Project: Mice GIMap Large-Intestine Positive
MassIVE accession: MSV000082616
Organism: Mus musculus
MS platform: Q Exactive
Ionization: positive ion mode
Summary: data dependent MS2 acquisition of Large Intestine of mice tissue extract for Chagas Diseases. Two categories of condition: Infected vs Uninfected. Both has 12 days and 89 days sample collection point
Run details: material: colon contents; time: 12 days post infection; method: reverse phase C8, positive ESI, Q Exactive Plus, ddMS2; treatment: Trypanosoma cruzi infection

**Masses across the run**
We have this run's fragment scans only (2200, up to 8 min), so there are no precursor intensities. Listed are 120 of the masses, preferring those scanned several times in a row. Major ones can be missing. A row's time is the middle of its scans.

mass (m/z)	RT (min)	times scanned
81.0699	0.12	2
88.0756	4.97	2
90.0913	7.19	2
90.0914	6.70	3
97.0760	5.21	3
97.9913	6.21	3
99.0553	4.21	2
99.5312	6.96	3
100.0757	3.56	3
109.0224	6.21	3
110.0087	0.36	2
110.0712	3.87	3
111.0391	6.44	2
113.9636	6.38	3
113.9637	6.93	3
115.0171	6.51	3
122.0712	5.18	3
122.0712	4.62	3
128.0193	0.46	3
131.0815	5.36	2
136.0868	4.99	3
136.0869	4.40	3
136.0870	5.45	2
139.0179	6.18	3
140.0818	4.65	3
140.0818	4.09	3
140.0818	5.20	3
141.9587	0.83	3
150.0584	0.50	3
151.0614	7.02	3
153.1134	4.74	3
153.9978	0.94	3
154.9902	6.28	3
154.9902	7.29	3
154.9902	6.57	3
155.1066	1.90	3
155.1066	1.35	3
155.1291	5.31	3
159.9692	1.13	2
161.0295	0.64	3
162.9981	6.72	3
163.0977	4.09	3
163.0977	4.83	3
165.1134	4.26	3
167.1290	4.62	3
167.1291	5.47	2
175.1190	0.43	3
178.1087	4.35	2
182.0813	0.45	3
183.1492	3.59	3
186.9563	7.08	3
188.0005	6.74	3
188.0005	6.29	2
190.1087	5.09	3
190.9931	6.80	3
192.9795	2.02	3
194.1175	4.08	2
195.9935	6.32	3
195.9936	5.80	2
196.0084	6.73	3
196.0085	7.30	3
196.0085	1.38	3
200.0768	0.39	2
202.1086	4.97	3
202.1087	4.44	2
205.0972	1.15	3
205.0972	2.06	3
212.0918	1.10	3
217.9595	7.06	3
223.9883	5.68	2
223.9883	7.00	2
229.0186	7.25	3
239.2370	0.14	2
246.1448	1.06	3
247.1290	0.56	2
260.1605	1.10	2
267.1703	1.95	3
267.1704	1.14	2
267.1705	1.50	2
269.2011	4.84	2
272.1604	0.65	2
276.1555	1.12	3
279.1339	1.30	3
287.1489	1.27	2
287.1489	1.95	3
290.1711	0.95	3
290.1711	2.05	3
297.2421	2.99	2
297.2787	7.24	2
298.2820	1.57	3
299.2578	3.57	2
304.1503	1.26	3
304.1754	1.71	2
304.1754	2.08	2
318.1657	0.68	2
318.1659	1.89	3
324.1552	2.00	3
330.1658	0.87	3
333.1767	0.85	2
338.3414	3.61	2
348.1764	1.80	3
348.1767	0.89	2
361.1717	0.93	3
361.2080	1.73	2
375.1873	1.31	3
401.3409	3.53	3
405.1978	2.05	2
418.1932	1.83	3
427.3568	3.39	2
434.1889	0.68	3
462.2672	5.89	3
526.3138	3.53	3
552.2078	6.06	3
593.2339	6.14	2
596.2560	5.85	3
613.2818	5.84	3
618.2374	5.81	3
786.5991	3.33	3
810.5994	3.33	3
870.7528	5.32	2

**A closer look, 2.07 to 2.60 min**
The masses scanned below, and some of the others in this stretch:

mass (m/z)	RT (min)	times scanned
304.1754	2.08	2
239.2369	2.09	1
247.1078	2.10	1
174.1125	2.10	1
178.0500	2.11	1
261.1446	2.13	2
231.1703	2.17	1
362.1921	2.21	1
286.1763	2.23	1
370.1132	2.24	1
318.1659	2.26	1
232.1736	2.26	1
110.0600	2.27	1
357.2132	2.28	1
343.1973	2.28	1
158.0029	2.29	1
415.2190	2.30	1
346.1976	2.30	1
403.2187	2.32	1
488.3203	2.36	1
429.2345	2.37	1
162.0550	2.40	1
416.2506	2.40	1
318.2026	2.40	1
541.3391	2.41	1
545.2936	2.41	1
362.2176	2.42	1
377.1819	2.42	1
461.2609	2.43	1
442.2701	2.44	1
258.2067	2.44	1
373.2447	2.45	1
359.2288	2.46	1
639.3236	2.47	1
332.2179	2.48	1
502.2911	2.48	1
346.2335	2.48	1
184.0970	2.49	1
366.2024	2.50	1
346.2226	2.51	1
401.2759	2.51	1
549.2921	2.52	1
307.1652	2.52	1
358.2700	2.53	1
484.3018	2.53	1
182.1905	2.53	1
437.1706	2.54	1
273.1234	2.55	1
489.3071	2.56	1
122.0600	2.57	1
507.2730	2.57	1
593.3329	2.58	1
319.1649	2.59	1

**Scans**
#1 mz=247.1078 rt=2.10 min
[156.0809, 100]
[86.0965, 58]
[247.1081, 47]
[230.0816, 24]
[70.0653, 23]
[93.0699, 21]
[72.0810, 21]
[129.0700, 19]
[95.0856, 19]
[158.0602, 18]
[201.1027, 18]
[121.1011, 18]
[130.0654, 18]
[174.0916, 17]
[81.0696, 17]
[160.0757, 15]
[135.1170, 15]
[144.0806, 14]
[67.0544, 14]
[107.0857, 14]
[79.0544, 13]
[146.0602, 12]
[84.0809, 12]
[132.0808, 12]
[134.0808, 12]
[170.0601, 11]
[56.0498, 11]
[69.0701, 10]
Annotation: Ion formula C13H15N2O3+; adduct and structure open.
Peak assignments:
- m/z 56.0498 C3H6N+
- m/z 67.0544 C5H7+
- m/z 69.0701 C5H9+
- m/z 70.0653 C4H8N+
- m/z 72.0810 C4H10N+
- m/z 79.0544 C6H7+
- m/z 81.0696 C6H9+
- m/z 84.0809 C5H10N+
- m/z 93.0699 C7H9+
- m/z 95.0856 C7H11+
- m/z 107.0857 C8H11+
- m/z 121.1011 C9H13+
- m/z 129.0700 C10H9+
- m/z 130.0654 C9H8N+
- m/z 132.0808 C9H10N+
- m/z 135.1170 C10H15+
- m/z 144.0806 C10H10N+
- m/z 146.0602 C9H8NO+
- m/z 156.0809 C11H10N+
- m/z 158.0602 C10H8NO+
- m/z 160.0757 C10H10NO+
- m/z 170.0601 C11H8NO+
- m/z 174.0916 C11H12NO+
- m/z 201.1027 C12H13N2O+
- m/z 230.0816 C13H12NO3+
- m/z 247.1081 C13H15N2O3+ precursor

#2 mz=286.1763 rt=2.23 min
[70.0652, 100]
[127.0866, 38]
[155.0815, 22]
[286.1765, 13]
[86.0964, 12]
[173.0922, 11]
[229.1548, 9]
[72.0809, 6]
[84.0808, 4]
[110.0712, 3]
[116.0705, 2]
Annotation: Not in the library, but it fragments like diprotin A (CCC(C)C(N)C(=O)N1CCCC1C(=O)NC(C(=O)O)C(C)CC) offset by -56.0626 = -C4H8. 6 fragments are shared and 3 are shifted. So [M+H]+ of C13H23N3O4. The formula is firmer than the structure.
Peak assignments:
- m/z 70.0652 C4H8N+
- m/z 72.0809 C4H10N+
- m/z 84.0808 C5H10N+
- m/z 86.0964 C5H12N+
- m/z 116.0705 C5H10NO2+
- m/z 127.0866 C6H11N2O+
- m/z 155.0815 C7H11N2O2+
- m/z 173.0922 C7H13N2O3+
- m/z 229.1548 C11H21N2O3+
- m/z 286.1765 C13H24N3O4+ precursor

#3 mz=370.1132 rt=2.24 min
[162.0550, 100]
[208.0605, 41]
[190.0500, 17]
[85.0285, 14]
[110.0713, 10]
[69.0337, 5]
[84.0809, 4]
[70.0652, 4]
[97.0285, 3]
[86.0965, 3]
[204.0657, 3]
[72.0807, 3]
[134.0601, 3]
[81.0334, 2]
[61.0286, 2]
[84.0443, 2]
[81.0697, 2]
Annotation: Ion formula C16H20NO9+; adduct and structure open.
Peak assignments:
- m/z 69.0337 C4H5O+
- m/z 84.0809 C5H10N+
- m/z 85.0285 C4H5O2+
- m/z 162.0550 C9H8NO2+
- m/z 190.0500 C10H8NO3+
- m/z 208.0605 C10H10NO4+

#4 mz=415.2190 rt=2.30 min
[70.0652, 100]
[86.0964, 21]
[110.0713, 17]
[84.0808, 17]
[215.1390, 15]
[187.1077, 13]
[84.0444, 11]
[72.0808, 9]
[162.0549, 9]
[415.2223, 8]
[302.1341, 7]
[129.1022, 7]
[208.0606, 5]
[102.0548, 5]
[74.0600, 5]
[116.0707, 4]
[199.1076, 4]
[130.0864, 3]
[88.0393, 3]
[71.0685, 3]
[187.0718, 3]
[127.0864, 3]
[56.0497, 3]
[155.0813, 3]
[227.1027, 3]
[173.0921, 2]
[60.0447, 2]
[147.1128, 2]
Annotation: Likely formula C18H30N4O7 ([M+H]+, ion C18H31N4O7+).
Peak assignments:
- m/z 70.0652 C4H8N+
- m/z 72.0808 C4H10N+
- m/z 74.0600 C3H8NO+
- m/z 84.0444 C4H6NO+
- m/z 84.0808 C5H10N+
- m/z 86.0964 C5H12N+
- m/z 102.0548 C4H8NO2+
- m/z 110.0713 C5H8N3+
- m/z 116.0707 C5H10NO2+
- m/z 129.1022 C6H13N2O+
- m/z 162.0549 C9H8NO2+
- m/z 187.1077 C8H15N2O3+
- m/z 199.1076 C9H15N2O3+
- m/z 208.0606 C10H10NO4+
- m/z 215.1390 C10H19N2O3+
- m/z 302.1341 C12H20N3O6+
- m/z 415.2223 C18H31N4O7+ precursor

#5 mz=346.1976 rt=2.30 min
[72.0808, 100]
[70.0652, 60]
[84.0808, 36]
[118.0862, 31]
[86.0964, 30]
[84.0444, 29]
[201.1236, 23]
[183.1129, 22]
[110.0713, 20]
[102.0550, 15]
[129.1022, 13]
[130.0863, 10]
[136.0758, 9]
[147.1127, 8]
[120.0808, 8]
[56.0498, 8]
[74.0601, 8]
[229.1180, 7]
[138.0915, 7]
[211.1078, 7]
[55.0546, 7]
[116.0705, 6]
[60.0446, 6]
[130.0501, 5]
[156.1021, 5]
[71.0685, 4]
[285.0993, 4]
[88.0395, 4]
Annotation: Likely formula C15H27N3O6 ([M+H]+, ion C15H28N3O6+).
Peak assignments:
- m/z 55.0546 C4H7+
- m/z 56.0498 C3H6N+
- m/z 60.0446 C2H6NO+
- m/z 70.0652 C4H8N+
- m/z 72.0808 C4H10N+
- m/z 74.0601 C3H8NO+
- m/z 84.0444 C4H6NO+
- m/z 84.0808 C5H10N+
- m/z 86.0964 C5H12N+
- m/z 102.0550 C4H8NO2+
- m/z 110.0713 C5H8N3+
- m/z 116.0705 C5H10NO2+
- m/z 118.0862 C5H12NO2+
- m/z 120.0808 C8H10N+
- m/z 129.1022 C6H13N2O+
- m/z 130.0501 C5H8NO3+
- m/z 130.0863 C6H12NO2+
- m/z 136.0758 C8H10NO+
- m/z 138.0915 C8H12NO+
- m/z 147.1127 C6H15N2O2+
- m/z 156.1021 C8H14NO2+
- m/z 183.1129 C9H15N2O2+
- m/z 201.1236 C9H17N2O3+
- m/z 211.1078 C10H15N2O3+
- m/z 229.1180 C10H17N2O4+

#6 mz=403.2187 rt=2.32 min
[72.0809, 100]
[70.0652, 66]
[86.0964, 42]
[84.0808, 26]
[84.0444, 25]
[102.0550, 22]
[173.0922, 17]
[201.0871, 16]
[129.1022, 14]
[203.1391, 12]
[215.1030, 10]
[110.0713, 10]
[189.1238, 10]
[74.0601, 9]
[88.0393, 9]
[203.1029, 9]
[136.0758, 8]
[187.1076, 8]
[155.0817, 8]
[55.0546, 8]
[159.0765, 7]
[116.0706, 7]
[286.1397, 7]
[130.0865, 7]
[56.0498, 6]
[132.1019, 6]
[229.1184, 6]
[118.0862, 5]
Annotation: Likely formula C17H30N4O7 ([M+H]+, ion C17H31N4O7+).
Peak assignments:
- m/z 55.0546 C4H7+
- m/z 56.0498 C3H6N+
- m/z 70.0652 C4H8N+
- m/z 72.0809 C4H10N+
- m/z 74.0601 C3H8NO+
- m/z 84.0444 C4H6NO+
- m/z 84.0808 C5H10N+
- m/z 86.0964 C5H12N+
- m/z 88.0393 C3H6NO2+
- m/z 102.0550 C4H8NO2+
- m/z 110.0713 C5H8N3+
- m/z 116.0706 C5H10NO2+
- m/z 118.0862 C5H12NO2+
- m/z 129.1022 C6H13N2O+
- m/z 130.0865 C6H12NO2+
- m/z 132.1019 C6H14NO2+
- m/z 136.0758 C8H10NO+
- m/z 155.0817 C7H11N2O2+
- m/z 159.0765 C6H11N2O3+
- m/z 173.0922 C7H13N2O3+
- m/z 187.1076 C8H15N2O3+
- m/z 189.1238 C8H17N2O3+
- m/z 201.0871 C8H13N2O4+
- m/z 203.1029 C8H15N2O4+
- m/z 203.1391 C9H19N2O3+
- m/z 215.1030 C9H15N2O4+
- m/z 229.1184 C10H17N2O4+
- m/z 286.1397 C12H20N3O5+

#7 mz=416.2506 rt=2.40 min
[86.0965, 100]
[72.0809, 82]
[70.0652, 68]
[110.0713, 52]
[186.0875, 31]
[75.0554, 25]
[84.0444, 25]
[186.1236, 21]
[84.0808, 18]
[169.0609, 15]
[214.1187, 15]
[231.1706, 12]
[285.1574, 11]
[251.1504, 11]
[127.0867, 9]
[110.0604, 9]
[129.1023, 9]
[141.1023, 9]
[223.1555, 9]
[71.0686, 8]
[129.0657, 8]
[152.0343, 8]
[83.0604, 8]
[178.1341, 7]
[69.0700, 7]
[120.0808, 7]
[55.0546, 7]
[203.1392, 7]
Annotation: Likely formula C18H33N5O6 ([M+H]+, ion C18H34N5O6+).
Peak assignments:
- m/z 55.0546 C4H7+
- m/z 69.0700 C5H9+
- m/z 70.0652 C4H8N+
- m/z 72.0809 C4H10N+
- m/z 75.0554 C2H7N2O+
- m/z 83.0604 C4H7N2+
- m/z 84.0444 C4H6NO+
- m/z 84.0808 C5H10N+
- m/z 86.0965 C5H12N+
- m/z 110.0604 C6H8NO+
- m/z 110.0713 C5H8N3+
- m/z 120.0808 C8H10N+
- m/z 127.0867 C6H11N2O+
- m/z 129.0657 C5H9N2O2+
- m/z 129.1023 C6H13N2O+
- m/z 141.1023 C7H13N2O+
- m/z 152.0343 C7H6NO3+
- m/z 169.0609 C7H9N2O3+
- m/z 178.1341 C10H16N3+
- m/z 186.0875 C7H12N3O3+
- m/z 186.1236 C8H16N3O2+
- m/z 203.1392 C9H19N2O3+
- m/z 214.1187 C9H16N3O3+
- m/z 223.1555 C11H19N4O+
- m/z 231.1706 C11H23N2O3+
- m/z 251.1504 C12H19N4O2+
- m/z 285.1574 C14H23NO5+•

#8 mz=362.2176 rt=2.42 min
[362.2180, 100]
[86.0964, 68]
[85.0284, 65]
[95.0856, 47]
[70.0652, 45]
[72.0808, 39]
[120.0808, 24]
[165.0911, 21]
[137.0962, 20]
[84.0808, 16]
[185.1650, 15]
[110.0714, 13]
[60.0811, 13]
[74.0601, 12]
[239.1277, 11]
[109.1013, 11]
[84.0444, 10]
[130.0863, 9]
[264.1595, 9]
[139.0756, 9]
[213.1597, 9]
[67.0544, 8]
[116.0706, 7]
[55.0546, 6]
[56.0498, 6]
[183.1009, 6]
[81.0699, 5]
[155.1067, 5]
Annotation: Likely the lipid CAR 10:1;O3 (C17H31NO7, [M+H]+).
Peak assignments:
- m/z 55.0546 C4H7+
- m/z 56.0498 C3H6N+
- m/z 60.0811 C3H10N+
- m/z 67.0544 C5H7+
- m/z 70.0652 C4H8N+
- m/z 72.0808 C4H10N+
- m/z 74.0601 C3H8NO+
- m/z 81.0699 C6H9+
- m/z 84.0444 C4H6NO+
- m/z 84.0808 C5H10N+
- m/z 85.0284 C4H5O2+
- m/z 86.0964 C5H12N+
- m/z 95.0856 C7H11+
- m/z 109.1013 C8H13+
- m/z 116.0706 C5H10NO2+
- m/z 120.0808 C8H10N+
- m/z 130.0863 C6H12NO2+
- m/z 137.0962 C9H13O+
- m/z 139.0756 C8H11O2+
- m/z 155.1067 C9H15O2+
- m/z 165.0911 C10H13O2+
- m/z 183.1009 C10H15O3+
- m/z 264.1595 C15H22NO3+
- m/z 362.2180 C17H32NO7+ precursor

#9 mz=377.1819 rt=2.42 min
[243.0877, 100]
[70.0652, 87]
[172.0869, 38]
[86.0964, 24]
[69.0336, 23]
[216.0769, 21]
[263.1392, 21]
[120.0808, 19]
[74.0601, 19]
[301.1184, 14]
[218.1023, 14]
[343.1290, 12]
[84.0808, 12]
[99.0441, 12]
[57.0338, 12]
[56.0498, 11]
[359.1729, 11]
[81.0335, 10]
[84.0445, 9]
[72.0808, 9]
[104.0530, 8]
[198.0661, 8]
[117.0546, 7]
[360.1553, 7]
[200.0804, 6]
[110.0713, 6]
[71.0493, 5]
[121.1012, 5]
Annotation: Formula C18H24N4O5 ([M+H]+), rings plus double bonds: 9. No structure assigned.
Peak assignments:
- m/z 56.0498 C3H6N+
- m/z 57.0338 C3H5O+
- m/z 69.0336 C4H5O+
- m/z 70.0652 C4H8N+
- m/z 71.0493 C4H7O+
- m/z 72.0808 C4H10N+
- m/z 74.0601 C3H8NO+
- m/z 81.0335 C5H5O+
- m/z 84.0445 C4H6NO+
- m/z 84.0808 C5H10N+
- m/z 86.0964 C5H12N+
- m/z 99.0441 C5H7O2+
- m/z 110.0713 C5H8N3+
- m/z 117.0546 C5H9O3+
- m/z 120.0808 C8H10N+
- m/z 121.1012 C9H13+
- m/z 172.0869 C10H10N3+
- m/z 198.0661 C11H8N3O+
- m/z 216.0769 C11H10N3O2+
- m/z 218.1023 C9H16NO5+
- m/z 243.0877 C12H11N4O2+
- m/z 263.1392 C14H19N2O3+
- m/z 301.1184 C16H17N2O4+
- m/z 360.1553 C18H22N3O5+

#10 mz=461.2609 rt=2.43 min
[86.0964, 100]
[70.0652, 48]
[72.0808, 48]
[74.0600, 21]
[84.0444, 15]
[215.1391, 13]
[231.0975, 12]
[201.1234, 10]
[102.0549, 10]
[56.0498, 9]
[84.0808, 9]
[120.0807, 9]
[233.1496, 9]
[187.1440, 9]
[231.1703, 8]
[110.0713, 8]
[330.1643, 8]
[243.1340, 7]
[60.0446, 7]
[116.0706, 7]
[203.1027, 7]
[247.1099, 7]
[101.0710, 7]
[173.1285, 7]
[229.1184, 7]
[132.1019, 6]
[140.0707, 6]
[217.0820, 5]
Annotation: Likely formula C20H36N4O8 ([M+H]+, ion C20H37N4O8+).
Peak assignments:
- m/z 56.0498 C3H6N+
- m/z 60.0446 C2H6NO+
- m/z 70.0652 C4H8N+
- m/z 72.0808 C4H10N+
- m/z 74.0600 C3H8NO+
- m/z 84.0444 C4H6NO+
- m/z 84.0808 C5H10N+
- m/z 86.0964 C5H12N+
- m/z 101.0710 C4H9N2O+
- m/z 102.0549 C4H8NO2+
- m/z 110.0713 C5H8N3+
- m/z 116.0706 C5H10NO2+
- m/z 120.0807 C8H10N+
- m/z 132.1019 C6H14NO2+
- m/z 140.0707 C7H10NO2+
- m/z 173.1285 C8H17N2O2+
- m/z 187.1440 C9H19N2O2+
- m/z 201.1234 C9H17N2O3+
- m/z 203.1027 C8H15N2O4+
- m/z 215.1391 C10H19N2O3+
- m/z 217.0820 C8H13N2O5+
- m/z 229.1184 C10H17N2O4+
- m/z 231.0975 C9H15N2O5+
- m/z 231.1703 C11H23N2O3+
- m/z 233.1496 C10H21N2O4+
- m/z 243.1340 C11H19N2O4+

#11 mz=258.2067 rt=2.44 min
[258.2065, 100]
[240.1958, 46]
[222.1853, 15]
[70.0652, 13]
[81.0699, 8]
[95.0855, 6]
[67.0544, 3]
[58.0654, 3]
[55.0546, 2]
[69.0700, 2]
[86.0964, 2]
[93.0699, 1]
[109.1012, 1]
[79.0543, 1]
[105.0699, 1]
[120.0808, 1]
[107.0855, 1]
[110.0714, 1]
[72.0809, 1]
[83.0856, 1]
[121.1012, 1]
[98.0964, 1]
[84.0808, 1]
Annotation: Likely formula C14H27NO3 ([M+H]+, ion C14H28NO3+). Likely class: Fatty Acyls.
Ranked candidates for C14H27NO3 [M+H]+:
- CC1NC(CCCCCCCC(=O)O)CCC1O, p=0.46
- other, p=0.54
Peak assignments:
- m/z 55.0546 C4H7+
- m/z 58.0654 C3H8N+
- m/z 67.0544 C5H7+
- m/z 69.0700 C5H9+
- m/z 70.0652 C4H8N+
- m/z 81.0699 C6H9+
- m/z 95.0855 C7H11+
- m/z 222.1853 C14H24NO+
- m/z 240.1958 C14H26NO2+
- m/z 258.2065 C14H28NO3+ precursor

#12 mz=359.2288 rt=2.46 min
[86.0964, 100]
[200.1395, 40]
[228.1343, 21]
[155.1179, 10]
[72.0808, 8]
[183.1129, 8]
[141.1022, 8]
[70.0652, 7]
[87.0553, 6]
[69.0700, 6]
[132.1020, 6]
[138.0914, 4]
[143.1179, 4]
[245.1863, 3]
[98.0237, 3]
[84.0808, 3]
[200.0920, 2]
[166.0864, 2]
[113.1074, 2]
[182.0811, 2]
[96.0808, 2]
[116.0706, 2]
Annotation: Likely formula C16H30N4O5 ([M+H]+, ion C16H31N4O5+). Likely class: Polypeptides.
Ranked candidates for C16H30N4O5 [M+H]+:
- Asn-Ile-Ile, CCC(C)C(NC(=O)C(NC(=O)C(N)CC(N)=O)C(C)CC)C(=O)O, p=0.10
- Asn-Ile-Leu, CCC(C)C(NC(=O)C(N)CC(N)=O)C(=O)NC(CC(C)C)C(=O)O, p=0.04
- Asn-Leu-Ile, CCC(C)C(NC(=O)C(CC(C)C)NC(=O)C(N)CC(N)=O)C(=O)O, p=0.04
- other, p=0.82
Peak assignments:
- m/z 69.0700 C5H9+
- m/z 70.0652 C4H8N+
- m/z 72.0808 C4H10N+
- m/z 86.0964 C5H12N+
- m/z 87.0553 C3H7N2O+
- m/z 132.1020 C6H14NO2+
- m/z 141.1022 C7H13N2O+
- m/z 155.1179 C8H15N2O+
- m/z 183.1129 C9H15N2O2+
- m/z 200.1395 C9H18N3O2+
- m/z 228.1343 C10H18N3O3+

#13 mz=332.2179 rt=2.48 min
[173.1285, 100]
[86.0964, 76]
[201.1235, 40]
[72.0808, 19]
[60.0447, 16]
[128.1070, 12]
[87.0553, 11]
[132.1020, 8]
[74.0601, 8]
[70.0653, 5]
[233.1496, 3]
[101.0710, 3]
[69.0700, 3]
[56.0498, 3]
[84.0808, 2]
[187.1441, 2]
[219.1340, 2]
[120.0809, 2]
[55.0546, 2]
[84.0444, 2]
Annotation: Likely formula C15H29N3O5 ([M+H]+, ion C15H30N3O5+). Likely class: Carboxylic acids and derivatives.
Ranked candidates for C15H29N3O5 [M+H]+:
- Ser-Ile-Ile, CCC(C)C(NC(=O)C(NC(=O)C(N)CO)C(C)CC)C(=O)O, p=0.08
- Ser-Leu-Ile, CCC(C)C(NC(=O)C(CC(C)C)NC(=O)C(N)CO)C(=O)O, p=0.04
- Ser-Ile-Leu, CCC(C)C(NC(=O)C(N)CO)C(=O)NC(CC(C)C)C(=O)O, p=0.03
- other, p=0.85
Peak assignments:
- m/z 60.0447 C2H6NO+
- m/z 70.0653 C4H8N+
- m/z 72.0808 C4H10N+
- m/z 74.0601 C3H8NO+
- m/z 86.0964 C5H12N+
- m/z 87.0553 C3H7N2O+
- m/z 128.1070 C7H14NO+
- m/z 132.1020 C6H14NO2+
- m/z 173.1285 C8H17N2O2+
- m/z 201.1235 C9H17N2O3+

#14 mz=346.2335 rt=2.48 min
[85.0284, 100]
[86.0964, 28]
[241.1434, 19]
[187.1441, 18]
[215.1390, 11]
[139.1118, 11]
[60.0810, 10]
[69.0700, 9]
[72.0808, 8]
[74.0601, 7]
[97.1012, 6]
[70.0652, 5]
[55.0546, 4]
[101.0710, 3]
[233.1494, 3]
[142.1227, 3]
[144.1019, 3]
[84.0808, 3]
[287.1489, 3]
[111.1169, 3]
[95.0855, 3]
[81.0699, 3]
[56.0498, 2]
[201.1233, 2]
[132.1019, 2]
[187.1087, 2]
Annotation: Likely formula C16H31N3O5 ([M+H]+, ion C16H32N3O5+). Likely class: Polypeptides. This scan alone may not settle the call.
Ranked candidates for C16H31N3O5 [M+H]+:
- Thr-Ile-Ile, CCC(C)C(NC(=O)C(NC(=O)C(N)C(C)O)C(C)CC)C(=O)O, p=0.12
- Thr-Ile-Leu, CCC(C)C(NC(=O)C(N)C(C)O)C(=O)NC(CC(C)C)C(=O)O, p=0.07
- Thr-Leu-Ile, CCC(C)C(NC(=O)C(CC(C)C)NC(=O)C(N)C(C)O)C(=O)O, p=0.05
- other, p=0.76
Peak assignments:
- m/z 60.0810 C3H10N+
- m/z 69.0700 C5H9+
- m/z 70.0652 C4H8N+
- m/z 72.0808 C4H10N+
- m/z 74.0601 C3H8NO+
- m/z 85.0284 C4H5O2+
- m/z 86.0964 C5H12N+
- m/z 97.1012 C7H13+
- m/z 139.1118 C9H15O+
- m/z 187.1441 C9H19N2O2+
- m/z 215.1390 C10H19N2O3+
- m/z 241.1434 C13H21O4+

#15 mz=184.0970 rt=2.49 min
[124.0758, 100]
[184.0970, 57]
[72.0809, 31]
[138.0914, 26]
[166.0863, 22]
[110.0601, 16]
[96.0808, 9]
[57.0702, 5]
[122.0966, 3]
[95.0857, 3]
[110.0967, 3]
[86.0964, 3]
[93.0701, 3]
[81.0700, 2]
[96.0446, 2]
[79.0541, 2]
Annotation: Likely formula C9H13NO3 ([M+H]+, ion C9H14NO3+).
Ranked candidates for C9H13NO3 [M+H]+:
- CC1(C)OC(=O)C2C(=O)NCCC21, p=0.07
- O=C(O)CC12CCCN1C(=O)CC2 (in silico), p=0.04
- other, p=0.89
Peak assignments:
- m/z 57.0702 C4H9+
- m/z 72.0809 C4H10N+
- m/z 96.0808 C6H10N+
- m/z 110.0601 C6H8NO+
- m/z 124.0758 C7H10NO+
- m/z 138.0914 C8H12NO+
- m/z 166.0863 C9H12NO2+
- m/z 184.0970 C9H14NO3+ precursor

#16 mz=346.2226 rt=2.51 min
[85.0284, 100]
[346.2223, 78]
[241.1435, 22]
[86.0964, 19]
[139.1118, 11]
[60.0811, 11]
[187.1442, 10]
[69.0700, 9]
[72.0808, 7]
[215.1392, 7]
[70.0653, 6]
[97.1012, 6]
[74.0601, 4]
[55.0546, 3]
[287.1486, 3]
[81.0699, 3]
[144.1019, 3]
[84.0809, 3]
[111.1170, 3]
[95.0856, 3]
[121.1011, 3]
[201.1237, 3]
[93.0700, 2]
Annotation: Level 3: CAR 10:1;O2 | C17H31NO6 | [M+H]+. The places of the oxygens and of any double bond are not determined.
Peak assignments:
- m/z 60.0811 C3H10N+
- m/z 69.0700 C5H9+
- m/z 70.0653 C4H8N+
- m/z 72.0808 C4H10N+
- m/z 85.0284 C4H5O2+
- m/z 86.0964 C5H12N+
- m/z 97.1012 C7H13+
- m/z 139.1118 C9H15O+
- m/z 241.1435 C13H21O4+
- m/z 346.2223 C17H32NO6+ precursor

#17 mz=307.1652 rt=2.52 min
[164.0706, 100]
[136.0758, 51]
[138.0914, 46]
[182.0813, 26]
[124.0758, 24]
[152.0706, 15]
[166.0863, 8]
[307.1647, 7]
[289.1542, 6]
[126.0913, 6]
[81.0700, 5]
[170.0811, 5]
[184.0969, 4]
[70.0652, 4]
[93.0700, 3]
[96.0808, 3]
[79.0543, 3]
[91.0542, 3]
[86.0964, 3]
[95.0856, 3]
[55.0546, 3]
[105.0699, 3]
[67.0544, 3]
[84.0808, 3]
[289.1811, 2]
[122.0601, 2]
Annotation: Ion formula probably C16H23N2O4+.
Peak assignments:
- m/z 70.0652 C4H8N+
- m/z 81.0700 C6H9+
- m/z 124.0758 C7H10NO+
- m/z 126.0913 C7H12NO+
- m/z 136.0758 C8H10NO+
- m/z 138.0914 C8H12NO+
- m/z 152.0706 C8H10NO2+
- m/z 164.0706 C9H10NO2+
- m/z 166.0863 C9H12NO2+
- m/z 170.0811 C8H12NO3+
- m/z 182.0813 C9H12NO3+
- m/z 184.0969 C9H14NO3+
- m/z 289.1542 C16H21N2O3+
- m/z 307.1647 C16H23N2O4+ precursor

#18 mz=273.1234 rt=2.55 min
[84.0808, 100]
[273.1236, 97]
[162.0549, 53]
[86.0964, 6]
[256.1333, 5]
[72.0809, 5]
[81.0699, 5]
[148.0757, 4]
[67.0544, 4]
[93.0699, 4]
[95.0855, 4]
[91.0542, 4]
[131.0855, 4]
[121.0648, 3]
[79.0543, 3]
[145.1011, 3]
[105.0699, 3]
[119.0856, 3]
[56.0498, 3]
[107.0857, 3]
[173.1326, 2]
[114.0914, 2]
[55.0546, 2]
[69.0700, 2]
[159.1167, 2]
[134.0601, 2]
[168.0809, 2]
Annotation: Ion formula probably C15H17N2O3+.
Ranked candidates for C15H16N2O3 [M+H]+:
- N-(2-oxochromen-6-yl)piperidine-2-carboxamide, O=C(Nc1ccc2oc(=O)ccc2c1)C1CCCCN1, p=0.07
- 1-oxo-2-[(3S)-2-oxoazepan-3-yl]-3H-isoindole-4-carbaldehyde, O=Cc1cccc2c1CN(C1CCCCNC1=O)C2=O, p=0.04
- 4-methyl-2-[(3S)-2-oxoazepan-3-yl]isoindole-1,3-dione, Cc1cccc2c1C(=O)N(C1CCCCNC1=O)C2=O, p=0.03
- other, p=0.86
Peak assignments:
- m/z 67.0544 C5H7+
- m/z 72.0809 C4H10N+
- m/z 81.0699 C6H9+
- m/z 84.0808 C5H10N+
- m/z 86.0964 C5H12N+
- m/z 148.0757 C9H10NO+
- m/z 162.0549 C9H8NO2+
- m/z 273.1236 C15H17N2O3+ precursor

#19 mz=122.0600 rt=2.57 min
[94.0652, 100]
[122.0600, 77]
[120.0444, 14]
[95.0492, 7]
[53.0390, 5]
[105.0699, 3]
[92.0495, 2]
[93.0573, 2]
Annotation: Likely formula C7H7NO ([M+H]+, ion C7H8NO+). Likely class: Benzene and substituted derivatives.
Ranked candidates for C7H7NO [M+H]+:
- Formanilide, O=CNc1ccccc1, p=0.42
- 4-Aminobenzaldehyde, Nc1ccc(C=O)cc1, p=0.12
- other, p=0.46
Peak assignments:
- m/z 53.0390 C4H5+
- m/z 94.0652 C6H8N+
- m/z 95.0492 C6H7O+
- m/z 122.0600 C7H8NO+ precursor

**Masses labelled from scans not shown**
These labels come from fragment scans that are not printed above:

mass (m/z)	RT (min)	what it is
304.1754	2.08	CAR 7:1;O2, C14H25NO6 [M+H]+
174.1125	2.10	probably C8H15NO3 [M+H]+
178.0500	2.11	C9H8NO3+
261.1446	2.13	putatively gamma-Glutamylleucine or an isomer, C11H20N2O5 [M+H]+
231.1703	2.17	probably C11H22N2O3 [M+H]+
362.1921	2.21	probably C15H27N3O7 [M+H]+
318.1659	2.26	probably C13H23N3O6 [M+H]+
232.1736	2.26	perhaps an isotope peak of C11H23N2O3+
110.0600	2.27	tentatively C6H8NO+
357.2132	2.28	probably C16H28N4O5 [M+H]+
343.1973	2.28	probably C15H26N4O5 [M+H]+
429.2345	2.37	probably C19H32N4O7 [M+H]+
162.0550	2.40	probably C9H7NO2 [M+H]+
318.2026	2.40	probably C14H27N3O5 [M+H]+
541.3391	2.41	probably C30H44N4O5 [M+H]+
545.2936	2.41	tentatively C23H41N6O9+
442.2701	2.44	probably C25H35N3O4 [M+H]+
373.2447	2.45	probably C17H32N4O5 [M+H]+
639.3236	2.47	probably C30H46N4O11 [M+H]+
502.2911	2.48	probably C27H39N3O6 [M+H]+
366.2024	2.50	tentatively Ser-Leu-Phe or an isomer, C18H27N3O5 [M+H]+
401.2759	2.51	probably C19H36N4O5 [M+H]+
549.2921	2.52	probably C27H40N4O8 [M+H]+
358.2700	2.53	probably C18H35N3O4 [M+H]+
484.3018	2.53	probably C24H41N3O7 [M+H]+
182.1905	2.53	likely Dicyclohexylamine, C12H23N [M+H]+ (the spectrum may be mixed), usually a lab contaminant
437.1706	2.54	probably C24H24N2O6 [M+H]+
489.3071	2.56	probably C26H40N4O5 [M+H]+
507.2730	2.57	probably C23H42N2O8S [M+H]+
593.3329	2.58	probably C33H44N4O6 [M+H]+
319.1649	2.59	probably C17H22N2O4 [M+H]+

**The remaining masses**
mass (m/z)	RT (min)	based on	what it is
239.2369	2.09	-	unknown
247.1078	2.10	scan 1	C13H15N2O3+
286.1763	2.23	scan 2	probably C13H23N3O4 [M+H]+
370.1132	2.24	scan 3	C16H20NO9+
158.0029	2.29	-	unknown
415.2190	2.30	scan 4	probably C18H30N4O7 [M+H]+
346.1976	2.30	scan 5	probably C15H27N3O6 [M+H]+
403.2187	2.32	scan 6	probably C17H30N4O7 [M+H]+
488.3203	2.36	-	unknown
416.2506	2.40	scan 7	probably C18H33N5O6 [M+H]+
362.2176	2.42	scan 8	likely CAR 10:1;O3, C17H31NO7 [M+H]+
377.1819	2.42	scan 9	probably C18H24N4O5 [M+H]+
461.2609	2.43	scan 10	probably C20H36N4O8 [M+H]+
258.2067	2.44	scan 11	probably C14H27NO3 [M+H]+
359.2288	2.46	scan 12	probably C16H30N4O5 [M+H]+
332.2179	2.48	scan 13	probably C15H29N3O5 [M+H]+
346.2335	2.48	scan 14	probably C16H31N3O5 [M+H]+
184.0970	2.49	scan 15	probably C9H13NO3 [M+H]+
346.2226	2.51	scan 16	CAR 10:1;O2, C17H31NO6 [M+H]+
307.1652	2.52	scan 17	tentatively C16H23N2O4+
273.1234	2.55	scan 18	tentatively C15H17N2O3+
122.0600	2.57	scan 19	probably C7H7NO [M+H]+